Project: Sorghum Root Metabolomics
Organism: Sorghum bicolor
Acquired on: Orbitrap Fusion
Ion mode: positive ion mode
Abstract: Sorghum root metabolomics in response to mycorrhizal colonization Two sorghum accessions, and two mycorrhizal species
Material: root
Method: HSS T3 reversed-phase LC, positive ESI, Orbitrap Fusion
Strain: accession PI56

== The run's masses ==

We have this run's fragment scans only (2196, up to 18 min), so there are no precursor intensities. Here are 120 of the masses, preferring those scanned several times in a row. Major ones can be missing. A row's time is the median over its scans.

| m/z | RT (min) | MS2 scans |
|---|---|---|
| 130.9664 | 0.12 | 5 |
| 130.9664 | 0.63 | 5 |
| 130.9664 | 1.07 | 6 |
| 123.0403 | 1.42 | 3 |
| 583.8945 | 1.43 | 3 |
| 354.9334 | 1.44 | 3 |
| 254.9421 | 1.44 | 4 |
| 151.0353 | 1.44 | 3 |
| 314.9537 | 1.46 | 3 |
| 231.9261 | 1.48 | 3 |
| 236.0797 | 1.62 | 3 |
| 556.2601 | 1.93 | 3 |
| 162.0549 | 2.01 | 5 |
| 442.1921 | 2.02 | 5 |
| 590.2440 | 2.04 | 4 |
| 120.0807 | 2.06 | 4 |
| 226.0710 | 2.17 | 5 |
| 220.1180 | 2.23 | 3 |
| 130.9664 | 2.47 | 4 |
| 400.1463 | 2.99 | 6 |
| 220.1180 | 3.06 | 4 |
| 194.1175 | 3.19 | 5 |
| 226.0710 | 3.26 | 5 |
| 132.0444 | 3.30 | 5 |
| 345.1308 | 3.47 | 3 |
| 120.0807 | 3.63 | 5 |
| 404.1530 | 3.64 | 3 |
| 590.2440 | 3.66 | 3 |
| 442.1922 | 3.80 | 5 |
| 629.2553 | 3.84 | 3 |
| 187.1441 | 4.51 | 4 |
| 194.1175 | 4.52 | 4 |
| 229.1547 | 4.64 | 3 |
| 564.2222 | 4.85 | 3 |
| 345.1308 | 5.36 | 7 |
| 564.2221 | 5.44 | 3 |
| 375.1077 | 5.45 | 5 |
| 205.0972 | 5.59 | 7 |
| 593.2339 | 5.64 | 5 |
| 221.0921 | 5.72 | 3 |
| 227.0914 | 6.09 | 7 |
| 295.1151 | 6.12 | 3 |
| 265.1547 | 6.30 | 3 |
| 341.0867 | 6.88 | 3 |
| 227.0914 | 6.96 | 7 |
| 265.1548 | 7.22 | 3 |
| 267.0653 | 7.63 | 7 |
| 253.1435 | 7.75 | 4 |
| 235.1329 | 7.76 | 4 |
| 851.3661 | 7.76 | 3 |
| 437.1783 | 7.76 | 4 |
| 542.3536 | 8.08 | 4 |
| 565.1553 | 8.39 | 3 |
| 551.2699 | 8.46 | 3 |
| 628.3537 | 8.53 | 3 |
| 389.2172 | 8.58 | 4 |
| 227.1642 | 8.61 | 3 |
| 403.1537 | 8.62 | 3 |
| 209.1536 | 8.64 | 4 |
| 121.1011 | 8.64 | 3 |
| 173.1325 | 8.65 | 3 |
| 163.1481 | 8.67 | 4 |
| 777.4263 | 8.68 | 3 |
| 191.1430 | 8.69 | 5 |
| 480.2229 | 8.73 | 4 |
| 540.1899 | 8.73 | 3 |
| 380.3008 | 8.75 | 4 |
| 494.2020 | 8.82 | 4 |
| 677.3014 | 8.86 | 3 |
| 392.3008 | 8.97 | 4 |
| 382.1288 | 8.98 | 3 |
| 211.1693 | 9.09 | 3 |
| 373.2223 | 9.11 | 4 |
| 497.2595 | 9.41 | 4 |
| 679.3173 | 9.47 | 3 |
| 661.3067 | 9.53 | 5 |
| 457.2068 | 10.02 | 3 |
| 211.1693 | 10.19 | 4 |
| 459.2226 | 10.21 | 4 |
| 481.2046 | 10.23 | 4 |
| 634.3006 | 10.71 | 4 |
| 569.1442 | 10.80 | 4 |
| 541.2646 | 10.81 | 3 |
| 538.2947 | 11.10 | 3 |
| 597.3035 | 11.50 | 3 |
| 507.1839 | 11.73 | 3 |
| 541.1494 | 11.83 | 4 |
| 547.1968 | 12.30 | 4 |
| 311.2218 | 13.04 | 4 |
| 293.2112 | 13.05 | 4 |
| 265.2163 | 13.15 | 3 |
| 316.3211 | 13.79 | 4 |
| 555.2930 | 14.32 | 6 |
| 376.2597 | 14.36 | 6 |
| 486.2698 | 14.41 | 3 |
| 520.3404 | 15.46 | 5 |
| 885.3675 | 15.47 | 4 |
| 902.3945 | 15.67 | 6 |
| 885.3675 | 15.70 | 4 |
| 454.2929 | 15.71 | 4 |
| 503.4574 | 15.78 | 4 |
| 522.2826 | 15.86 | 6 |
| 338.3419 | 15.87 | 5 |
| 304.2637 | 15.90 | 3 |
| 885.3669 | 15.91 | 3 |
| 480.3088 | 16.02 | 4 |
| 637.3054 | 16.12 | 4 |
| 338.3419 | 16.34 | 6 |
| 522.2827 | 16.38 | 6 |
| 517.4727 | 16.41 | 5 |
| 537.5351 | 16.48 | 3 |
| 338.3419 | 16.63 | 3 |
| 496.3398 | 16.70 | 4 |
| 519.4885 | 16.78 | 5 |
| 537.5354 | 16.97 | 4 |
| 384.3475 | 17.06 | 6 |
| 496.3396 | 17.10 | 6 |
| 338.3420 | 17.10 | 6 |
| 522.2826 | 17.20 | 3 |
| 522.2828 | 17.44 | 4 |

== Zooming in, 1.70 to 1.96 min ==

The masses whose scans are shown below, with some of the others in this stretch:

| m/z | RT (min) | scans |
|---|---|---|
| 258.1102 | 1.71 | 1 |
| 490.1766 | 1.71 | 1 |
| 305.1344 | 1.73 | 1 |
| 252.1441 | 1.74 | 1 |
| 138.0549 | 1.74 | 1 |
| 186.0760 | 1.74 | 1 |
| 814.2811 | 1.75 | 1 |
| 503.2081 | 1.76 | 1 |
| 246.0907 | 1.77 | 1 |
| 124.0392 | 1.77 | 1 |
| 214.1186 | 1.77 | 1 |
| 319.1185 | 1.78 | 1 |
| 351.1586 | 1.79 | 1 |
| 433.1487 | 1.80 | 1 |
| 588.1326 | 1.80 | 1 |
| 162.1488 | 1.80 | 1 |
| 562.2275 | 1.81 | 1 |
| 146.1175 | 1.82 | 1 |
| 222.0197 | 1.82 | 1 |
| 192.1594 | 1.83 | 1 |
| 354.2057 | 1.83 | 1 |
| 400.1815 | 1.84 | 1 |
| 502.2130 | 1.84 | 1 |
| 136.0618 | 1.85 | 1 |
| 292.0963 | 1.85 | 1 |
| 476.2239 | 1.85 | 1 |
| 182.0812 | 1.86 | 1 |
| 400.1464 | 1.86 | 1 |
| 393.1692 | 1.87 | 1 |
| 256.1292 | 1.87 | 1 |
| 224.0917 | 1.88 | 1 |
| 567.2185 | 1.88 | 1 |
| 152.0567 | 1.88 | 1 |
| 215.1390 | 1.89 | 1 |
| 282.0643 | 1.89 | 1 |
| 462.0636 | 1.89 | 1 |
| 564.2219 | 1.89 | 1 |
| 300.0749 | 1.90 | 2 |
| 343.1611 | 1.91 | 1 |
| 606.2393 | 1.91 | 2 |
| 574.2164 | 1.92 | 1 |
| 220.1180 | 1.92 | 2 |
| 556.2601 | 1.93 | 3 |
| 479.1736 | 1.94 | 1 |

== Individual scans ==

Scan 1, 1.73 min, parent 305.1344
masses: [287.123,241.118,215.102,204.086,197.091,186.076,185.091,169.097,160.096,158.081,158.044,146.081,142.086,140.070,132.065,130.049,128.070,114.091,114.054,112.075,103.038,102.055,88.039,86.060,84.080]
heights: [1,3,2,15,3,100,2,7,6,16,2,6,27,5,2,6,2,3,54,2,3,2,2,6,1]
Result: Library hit: Deoxymugineic acid (DMA); C12H20N2O7; [M+H]+; O=C(O)C(O)CCNC(CCN1CCC1C(=O)O)C(=O)O. Isomers are not excluded.
Annotated peaks: 84.080 = C5H10N+ | 86.060 = C4H8NO+ | 88.039 = C3H6NO2+ | 102.055 = C4H8NO2+ (*N1CCC1C(=O)O) | 103.038 = C4H7O3+ (*CCC(O)C(=O)O) | 112.075 = C6H10NO+ (loss of C6H11NO6) | 114.054 = C5H8NO2+ (*CN1CCC1C(=O)O) | 128.070 = C6H10NO2+ (*CCN1CCC1C(=O)O) | 130.049 = C5H8NO3+ (loss of C7H13NO4) | 132.065 = C5H10NO3+ (loss of C7H11NO4) | 140.070 = C7H10NO2+ (loss of C5H11NO5) | 142.086 = C7H12NO2+ (loss of C5H9NO5) | 146.081 = C6H12NO3+ (loss of C6H9NO4) | 158.044 = C6H8NO4+ (loss of C6H13NO3) | 158.081 = C7H12NO3+ (loss of C5H9NO4) | 160.096 = C7H14NO3+ (loss of C5H7NO4) | 169.097 = C8H13N2O2+ (loss of C4H8O5) | 185.091 = C8H13N2O3+ (loss of C4H8O4) | 186.076 = C8H12NO4+ (*C(CCN1CCC1C(=O)O)C(=O)O) | 197.091 = C9H13N2O3+ (loss of C3H8O4) | 204.086 = C8H14NO5+ (*CCC(NCCC(O)C(=O)O)C(=O)O) | 215.102 = C9H15N2O4+ (*CNC(CCN1CCC1C(=O)O)C(=O)O) | 241.118 = C11H17N2O4+ (loss of CH2O2 + H2O) | 287.123 = C12H19N2O6+ (loss of H2O)

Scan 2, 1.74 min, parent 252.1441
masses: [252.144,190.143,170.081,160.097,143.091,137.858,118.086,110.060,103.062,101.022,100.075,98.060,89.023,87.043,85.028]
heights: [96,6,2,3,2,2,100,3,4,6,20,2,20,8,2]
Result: Tentative composition C10H22NO6+.
Annotated peaks: 87.043 = C4H7O2+ (loss of C6H15NO4) | 89.023 = C3H5O3+ (loss of C7H17NO3) | 100.075 = C5H10NO+ (loss of C5H12O5) | 101.022 = C4H5O3+ | 118.086 = C5H12NO2+ (loss of C5H10O4) | 190.143 = C9H20NO3+ (loss of CH2O3) | 252.144 = C10H22NO6+ precursor

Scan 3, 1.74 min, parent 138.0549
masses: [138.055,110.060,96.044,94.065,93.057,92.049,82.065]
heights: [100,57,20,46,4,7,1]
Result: The ion is C7H8NO2+.
Annotated peaks: 92.049 = C6H6N+ (loss of CH2O2) | 94.065 = C6H8N+ (loss of CO2) | 96.044 = C5H6NO+ (loss of C2H2O) | 110.060 = C6H8NO+ (loss of CO) | 138.055 = C7H8NO2+ precursor

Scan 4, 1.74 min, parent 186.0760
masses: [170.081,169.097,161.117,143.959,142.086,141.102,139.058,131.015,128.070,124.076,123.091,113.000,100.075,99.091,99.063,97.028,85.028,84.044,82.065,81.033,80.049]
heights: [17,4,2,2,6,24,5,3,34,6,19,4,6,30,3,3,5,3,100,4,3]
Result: The ion is C8H12NO4+.
Annotated peaks: 82.065 = C5H8N+ (loss of C3H4O4) | 85.028 = C4H5O2+ (loss of C4H7NO2) | 100.075 = C5H10NO+ (loss of C3H2O3) | 124.076 = C7H10NO+ (loss of CH2O3) | 128.070 = C6H10NO2+ (loss of C2H2O2) | 142.086 = C7H12NO2+ (loss of CO2)

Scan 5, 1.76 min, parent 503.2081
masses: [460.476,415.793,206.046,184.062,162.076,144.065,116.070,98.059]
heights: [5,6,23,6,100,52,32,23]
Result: Fragments with one fitting formula: 162.076 C6H12NO4+, 144.065 C6H10NO3+, 116.070 C5H10NO2+, 98.059 C5H8NO+. No confident formula. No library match.

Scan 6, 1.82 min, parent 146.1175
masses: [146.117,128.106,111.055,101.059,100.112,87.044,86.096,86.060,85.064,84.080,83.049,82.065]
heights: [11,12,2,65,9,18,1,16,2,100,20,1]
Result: The ion is C7H16NO2+.
Annotated peaks: 83.049 = C5H7O+ | 84.080 = C5H10N+ (loss of C2H6O2) | 86.060 = C4H8NO+ (loss of C3H8O) | 87.044 = C4H7O2+ (loss of C3H9N) | 100.112 = C6H14N+ (loss of CH2O2) | 101.059 = C5H9O2+ (loss of C2H7N) | 128.106 = C7H14NO+ (loss of H2O) | 146.117 = C7H16NO2+ precursor

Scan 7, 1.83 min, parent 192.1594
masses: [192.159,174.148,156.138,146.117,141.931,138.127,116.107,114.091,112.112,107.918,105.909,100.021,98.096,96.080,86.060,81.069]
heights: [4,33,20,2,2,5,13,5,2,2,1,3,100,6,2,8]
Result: C9H21NO3, [M+H]+: Triisopropanolamine or an isomer (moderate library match). CC(O)CN(CC(C)O)CC(C)O.
Annotated peaks: 81.069 = C6H9+ | 96.080 = C6H10N+ | 98.096 = C6H12N+ | 114.091 = C6H12NO+ | 116.107 = C6H14NO+ (loss of C3H8O2) | 138.127 = C9H16N+ (loss of 3 H2O) | 156.138 = C9H18NO+ (loss of 2 H2O) | 174.148 = C9H20NO2+ (loss of H2O) | 192.159 = C9H22NO3+ precursor

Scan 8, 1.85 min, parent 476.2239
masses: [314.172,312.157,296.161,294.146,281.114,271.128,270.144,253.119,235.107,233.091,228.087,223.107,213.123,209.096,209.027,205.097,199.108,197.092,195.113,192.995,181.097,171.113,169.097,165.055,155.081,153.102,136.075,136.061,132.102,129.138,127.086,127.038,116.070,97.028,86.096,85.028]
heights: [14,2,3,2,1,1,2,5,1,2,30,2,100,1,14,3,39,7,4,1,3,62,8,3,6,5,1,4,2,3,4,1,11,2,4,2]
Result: C20H34N3O10+; most likely C20H33N3O10 as [M+H]+. No structure assigned.
Chance of each structure for C20H33N3O10 [M+H]+: 16% CC(OC1OC(CO)C(O)C(O)C1O)C(N)C(=O)N1CCCC1C(=O)N1CCCC1C(=O)O (in silico) | 84% none of these
Annotated peaks: 116.070 = C5H10NO2+ | 153.102 = C8H13N2O+ | 155.081 = C7H11N2O2+ | 169.097 = C8H13N2O2+ | 171.113 = C8H15N2O2+ | 195.113 = C10H15N2O2+ | 197.092 = C9H13N2O3+ | 199.108 = C9H15N2O3+ | 213.123 = C10H17N2O3+ | 228.087 = C10H14NO5+ | 314.172 = C16H26O6+•

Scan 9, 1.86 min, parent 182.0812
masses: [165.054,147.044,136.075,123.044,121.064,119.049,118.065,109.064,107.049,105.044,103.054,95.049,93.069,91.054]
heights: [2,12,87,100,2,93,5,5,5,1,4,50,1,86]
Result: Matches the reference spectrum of Tyrosine. Formula C9H11NO3, ion [M+H]+, structure NC(Cc1ccc(O)cc1)C(=O)O.
Annotated peaks: 91.054 = C7H7+ benzyl/tropylium | 95.049 = C6H7O+ (*c1ccc(O)cc1) | 103.054 = C8H7+ (loss of CH5NO3) | 118.065 = C8H8N+ (loss of CH2O2 + H2O) | 119.049 = C8H7O+ (loss of CH5NO2) | 123.044 = C7H7O2+ (loss of C2H5NO) | 136.075 = C8H10NO+ tyrosine immonium | 147.044 = C9H7O2+ (loss of H2O + NH3)

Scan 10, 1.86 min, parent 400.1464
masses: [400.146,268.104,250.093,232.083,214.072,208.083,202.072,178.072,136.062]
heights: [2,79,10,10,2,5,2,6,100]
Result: C15H22N5O8+; most likely C15H21N5O8 as [M+H]+. No structure assigned.
Chance of each structure for C15H21N5O8 [M+H]+: 8% OCC1OC(Nc2ncnc3c2ncn3C2OC(CO)C(O)C2O)C(O)C1O | 4% Nc1ncnc2c1ncn2C1OC(COC2OC(CO)C(O)C2O)C(O)C1O | 88% none of these
Annotated peaks: 136.062 = C5H6N5+ | 178.072 = C7H8N5O+ | 208.083 = C8H10N5O2+ (loss of C7H12O6) | 232.083 = C10H10N5O2+ (loss of C5H12O6) | 250.093 = C10H12N5O3+ (loss of C5H10O5) | 268.104 = C10H14N5O4+ (loss of C5H8O4) | 400.146 = C15H22N5O8+ precursor

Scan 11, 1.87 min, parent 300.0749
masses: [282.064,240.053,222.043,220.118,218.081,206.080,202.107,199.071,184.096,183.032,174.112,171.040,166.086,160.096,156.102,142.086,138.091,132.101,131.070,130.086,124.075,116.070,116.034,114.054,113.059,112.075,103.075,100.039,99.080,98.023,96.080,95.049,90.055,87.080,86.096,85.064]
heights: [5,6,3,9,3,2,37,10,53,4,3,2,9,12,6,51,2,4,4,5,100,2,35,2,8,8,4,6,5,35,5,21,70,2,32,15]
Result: C9H18NO8S+; most likely C9H17NO8S as [M+H]+. No structure assigned.
Chance of each structure for C9H17NO8S [M+H]+: 14% CC(C)(COS(=O)(=O)O)C(O)C(=O)NCCC(=O)O (in silico) | 4% CC(C)(CO)C(OS(=O)(=O)O)C(=O)NCCC(=O)O (in silico) | 3% CC(C)(CO)C(O)C(=O)NCCC(=O)OS(=O)(=O)O | 79% none of these
Annotated peaks: 85.064 = C5H9O+ | 86.096 = C5H12N+ | 90.055 = C3H8NO2+ | 95.049 = C6H7O+ | 96.080 = C6H10N+ | 98.023 = C4H4NO2+ | 99.080 = C6H11O+ | 100.039 = C4H6NO2+ | 112.075 = C6H10NO+ (loss of C3H8O7S) | 113.059 = C6H9O2+ (loss of C3H9NO6S) | 116.034 = C4H6NO3+ (loss of C5H12O5S) | 124.075 = C7H10NO+ | 130.086 = C6H12NO2+ (loss of C3H6O6S) | 132.101 = C6H14NO2+ (loss of C3H4O6S) | 142.086 = C7H12NO2+ (loss of C2H6O6S) | 156.102 = C8H14NO2+ (loss of CH4O6S) | 160.096 = C7H14NO3+ (loss of C2H4O5S) | 202.107 = C9H16NO4+ (loss of H2O4S) | 220.118 = C9H18NO5+ (loss of SO3) | 240.053 = C7H14NO6S+ (loss of C2H4O2) | 282.064 = C9H16NO7S+ (loss of H2O)

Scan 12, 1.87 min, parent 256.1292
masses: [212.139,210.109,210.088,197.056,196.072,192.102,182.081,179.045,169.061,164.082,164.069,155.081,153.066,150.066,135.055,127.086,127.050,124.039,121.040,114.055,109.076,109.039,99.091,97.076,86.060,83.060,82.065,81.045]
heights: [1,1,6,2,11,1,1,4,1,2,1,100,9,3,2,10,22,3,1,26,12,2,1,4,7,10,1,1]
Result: The ion is C11H18N3O4+.
Annotated peaks: 83.060 = C4H7N2+ (loss of C7H11NO4) | 86.060 = C4H8NO+ (loss of C7H10N2O3) | 97.076 = C5H9N2+ (loss of C6H9NO4) | 109.076 = C6H9N2+ (loss of C5H9NO4) | 114.055 = C5H8NO2+ (loss of C6H10N2O2) | 127.050 = C5H7N2O2+ (loss of C6H11NO2) | 127.086 = C6H11N2O+ (loss of C5H7NO3) | 153.066 = C7H9N2O2+ (loss of C4H9NO2) | 155.081 = C7H11N2O2+ (loss of C4H7NO2) | 179.045 = C8H7N2O3+

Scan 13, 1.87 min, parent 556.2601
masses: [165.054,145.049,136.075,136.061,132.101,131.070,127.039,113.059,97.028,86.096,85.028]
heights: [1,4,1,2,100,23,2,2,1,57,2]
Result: Tentative composition C23H42NO14+.
Annotated peaks: 86.096 = C5H12N+ | 131.070 = C6H11O3+ | 132.101 = C6H14NO2+ | 145.049 = C6H9O4+

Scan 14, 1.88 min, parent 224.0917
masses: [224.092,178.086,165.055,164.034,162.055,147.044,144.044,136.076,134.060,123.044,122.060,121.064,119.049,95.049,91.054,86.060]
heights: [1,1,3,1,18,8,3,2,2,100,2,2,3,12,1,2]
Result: C11H14NO4+; most likely C11H13NO4 as [M+H]+. No structure assigned.
Annotated peaks: 95.049 = C6H7O+ (loss of C5H7NO3) | 123.044 = C7H7O2+ (loss of C4H7NO2) | 147.044 = C9H7O2+ (loss of C2H7NO2) | 162.055 = C9H8NO2+ (loss of C2H6O2) | 224.092 = C11H14NO4+ precursor

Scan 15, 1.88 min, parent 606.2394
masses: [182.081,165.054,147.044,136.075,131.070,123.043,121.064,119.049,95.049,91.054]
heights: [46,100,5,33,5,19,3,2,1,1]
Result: Tentative composition C26H40NO15+.
Annotated peaks: 123.043 = C7H7O2+ | 131.070 = C6H11O3+ | 136.075 = C8H10NO+ | 147.044 = C9H7O2+ | 165.054 = C9H9O3+ | 182.081 = C9H12NO3+

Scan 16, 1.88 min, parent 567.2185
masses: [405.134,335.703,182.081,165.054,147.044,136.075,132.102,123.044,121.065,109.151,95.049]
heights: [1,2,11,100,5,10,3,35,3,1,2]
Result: Candidate ion formulas, none certain: C26H35N2O12+, score 0.64. If C26H35N2O12+: peaks explained: 182.081 C9H12NO3+, 165.054 C9H9O3+, 147.044 C9H7O2+, 136.075 C8H10NO+, 123.044 C7H7O2+. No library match.

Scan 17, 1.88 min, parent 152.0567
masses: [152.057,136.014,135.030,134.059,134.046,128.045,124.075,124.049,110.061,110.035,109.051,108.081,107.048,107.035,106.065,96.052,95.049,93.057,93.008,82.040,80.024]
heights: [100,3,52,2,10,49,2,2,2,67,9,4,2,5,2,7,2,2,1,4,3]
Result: Neutral formula C5H5N5O ([M+H]+); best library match guanine, SMILES c1nc2[nH]c(N)nc(=O)c2[nH]1.
Annotated peaks: 109.051 = C4H5N4+ (loss of HNCO) | 110.035 = C4H4N3O+ (loss of CH2N2) | 134.046 = C5H4N5+ (loss of H2O) | 135.030 = C5H3N4O+ (loss of NH3) | 152.057 = C5H6N5O+ precursor

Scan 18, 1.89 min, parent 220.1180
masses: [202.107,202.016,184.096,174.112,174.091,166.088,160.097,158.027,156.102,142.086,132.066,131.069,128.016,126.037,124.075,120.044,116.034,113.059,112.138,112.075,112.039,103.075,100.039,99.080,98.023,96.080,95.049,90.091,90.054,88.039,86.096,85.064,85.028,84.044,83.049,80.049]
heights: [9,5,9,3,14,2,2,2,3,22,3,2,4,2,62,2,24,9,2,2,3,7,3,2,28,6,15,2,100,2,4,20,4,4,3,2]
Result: Formula C9H17NO5, ion [M+H]+. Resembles pantothenic acid (CC(C)(CO)C(O)C(=O)NCCC(=O)O) but not peak for peak; possibly an isomer.
Annotated peaks: 85.064 = C5H9O+ (loss of C4H9NO4) | 90.054 = C3H8NO2+ (loss of C6H10O3) | 95.049 = C6H7O+ | 98.023 = C4H4NO2+ | 116.034 = C4H6NO3+ (loss of C5H12O2) | 124.075 = C7H10NO+ | 142.086 = C7H12NO2+ (loss of C2H6O3) | 184.096 = C9H14NO3+ (loss of 2 H2O) | 202.107 = C9H16NO4+ (loss of H2O)

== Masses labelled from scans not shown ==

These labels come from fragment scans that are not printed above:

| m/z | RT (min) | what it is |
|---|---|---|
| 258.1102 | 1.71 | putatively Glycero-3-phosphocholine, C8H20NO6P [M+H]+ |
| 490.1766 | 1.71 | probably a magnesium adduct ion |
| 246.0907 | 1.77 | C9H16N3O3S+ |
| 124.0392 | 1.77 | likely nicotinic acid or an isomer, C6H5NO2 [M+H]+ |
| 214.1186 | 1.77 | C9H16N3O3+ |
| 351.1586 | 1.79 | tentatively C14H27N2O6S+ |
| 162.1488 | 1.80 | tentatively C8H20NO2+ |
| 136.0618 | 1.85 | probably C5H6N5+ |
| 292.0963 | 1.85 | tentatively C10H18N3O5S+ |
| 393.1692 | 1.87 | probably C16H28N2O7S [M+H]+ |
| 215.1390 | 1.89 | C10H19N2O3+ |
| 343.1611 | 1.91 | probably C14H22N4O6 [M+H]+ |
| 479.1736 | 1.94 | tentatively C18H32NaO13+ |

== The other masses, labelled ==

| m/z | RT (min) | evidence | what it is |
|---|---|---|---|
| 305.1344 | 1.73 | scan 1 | putatively Deoxymugineic acid (DMA), C12H20N2O7 [M+H]+ |
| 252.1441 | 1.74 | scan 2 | tentatively C10H22NO6+ |
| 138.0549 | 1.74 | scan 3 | C7H8NO2+ |
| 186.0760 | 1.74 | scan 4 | C8H12NO4+ |
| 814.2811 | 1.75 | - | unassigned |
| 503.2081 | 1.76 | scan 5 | unassigned |
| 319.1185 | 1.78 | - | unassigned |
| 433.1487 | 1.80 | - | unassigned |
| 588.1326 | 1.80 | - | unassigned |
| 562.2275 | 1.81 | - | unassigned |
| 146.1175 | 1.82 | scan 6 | C7H16NO2+ |
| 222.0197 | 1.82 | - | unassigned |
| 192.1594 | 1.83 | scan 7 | tentatively Triisopropanolamine or an isomer, C9H21NO3 [M+H]+, usually a lab contaminant |
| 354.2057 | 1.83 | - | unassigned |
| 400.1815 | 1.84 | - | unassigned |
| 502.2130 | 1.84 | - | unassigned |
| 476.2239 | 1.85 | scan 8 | probably C20H33N3O10 [M+H]+ |
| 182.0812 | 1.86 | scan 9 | putatively Tyrosine, C9H11NO3 [M+H]+ |
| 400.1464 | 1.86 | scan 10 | probably C15H21N5O8 [M+H]+ |
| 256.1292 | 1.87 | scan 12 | C11H18N3O4+ |
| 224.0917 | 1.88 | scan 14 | probably C11H13NO4 [M+H]+ |
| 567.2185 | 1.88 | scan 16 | unassigned |
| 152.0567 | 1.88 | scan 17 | putatively guanine, C5H5N5O [M+H]+ |
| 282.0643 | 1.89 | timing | probably [M+H-H2O]+ of the molecule that gives 300.0749 (C9H17NO8S) |
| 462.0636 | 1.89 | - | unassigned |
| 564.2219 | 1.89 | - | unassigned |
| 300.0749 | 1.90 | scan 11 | probably C9H17NO8S [M+H]+ |
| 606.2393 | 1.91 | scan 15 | tentatively C26H40NO15+ |
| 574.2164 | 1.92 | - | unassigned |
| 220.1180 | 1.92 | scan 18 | tentatively pantothenic acid or an isomer, C9H17NO5 [M+H]+ |
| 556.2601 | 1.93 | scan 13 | tentatively C23H42NO14+ |

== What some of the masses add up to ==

- At 1.90 min, 2 masses probably come from one molecule, C9H17NO8S: 300.0749 [M+H]+ and 282.0643 [M+H-H2O]+.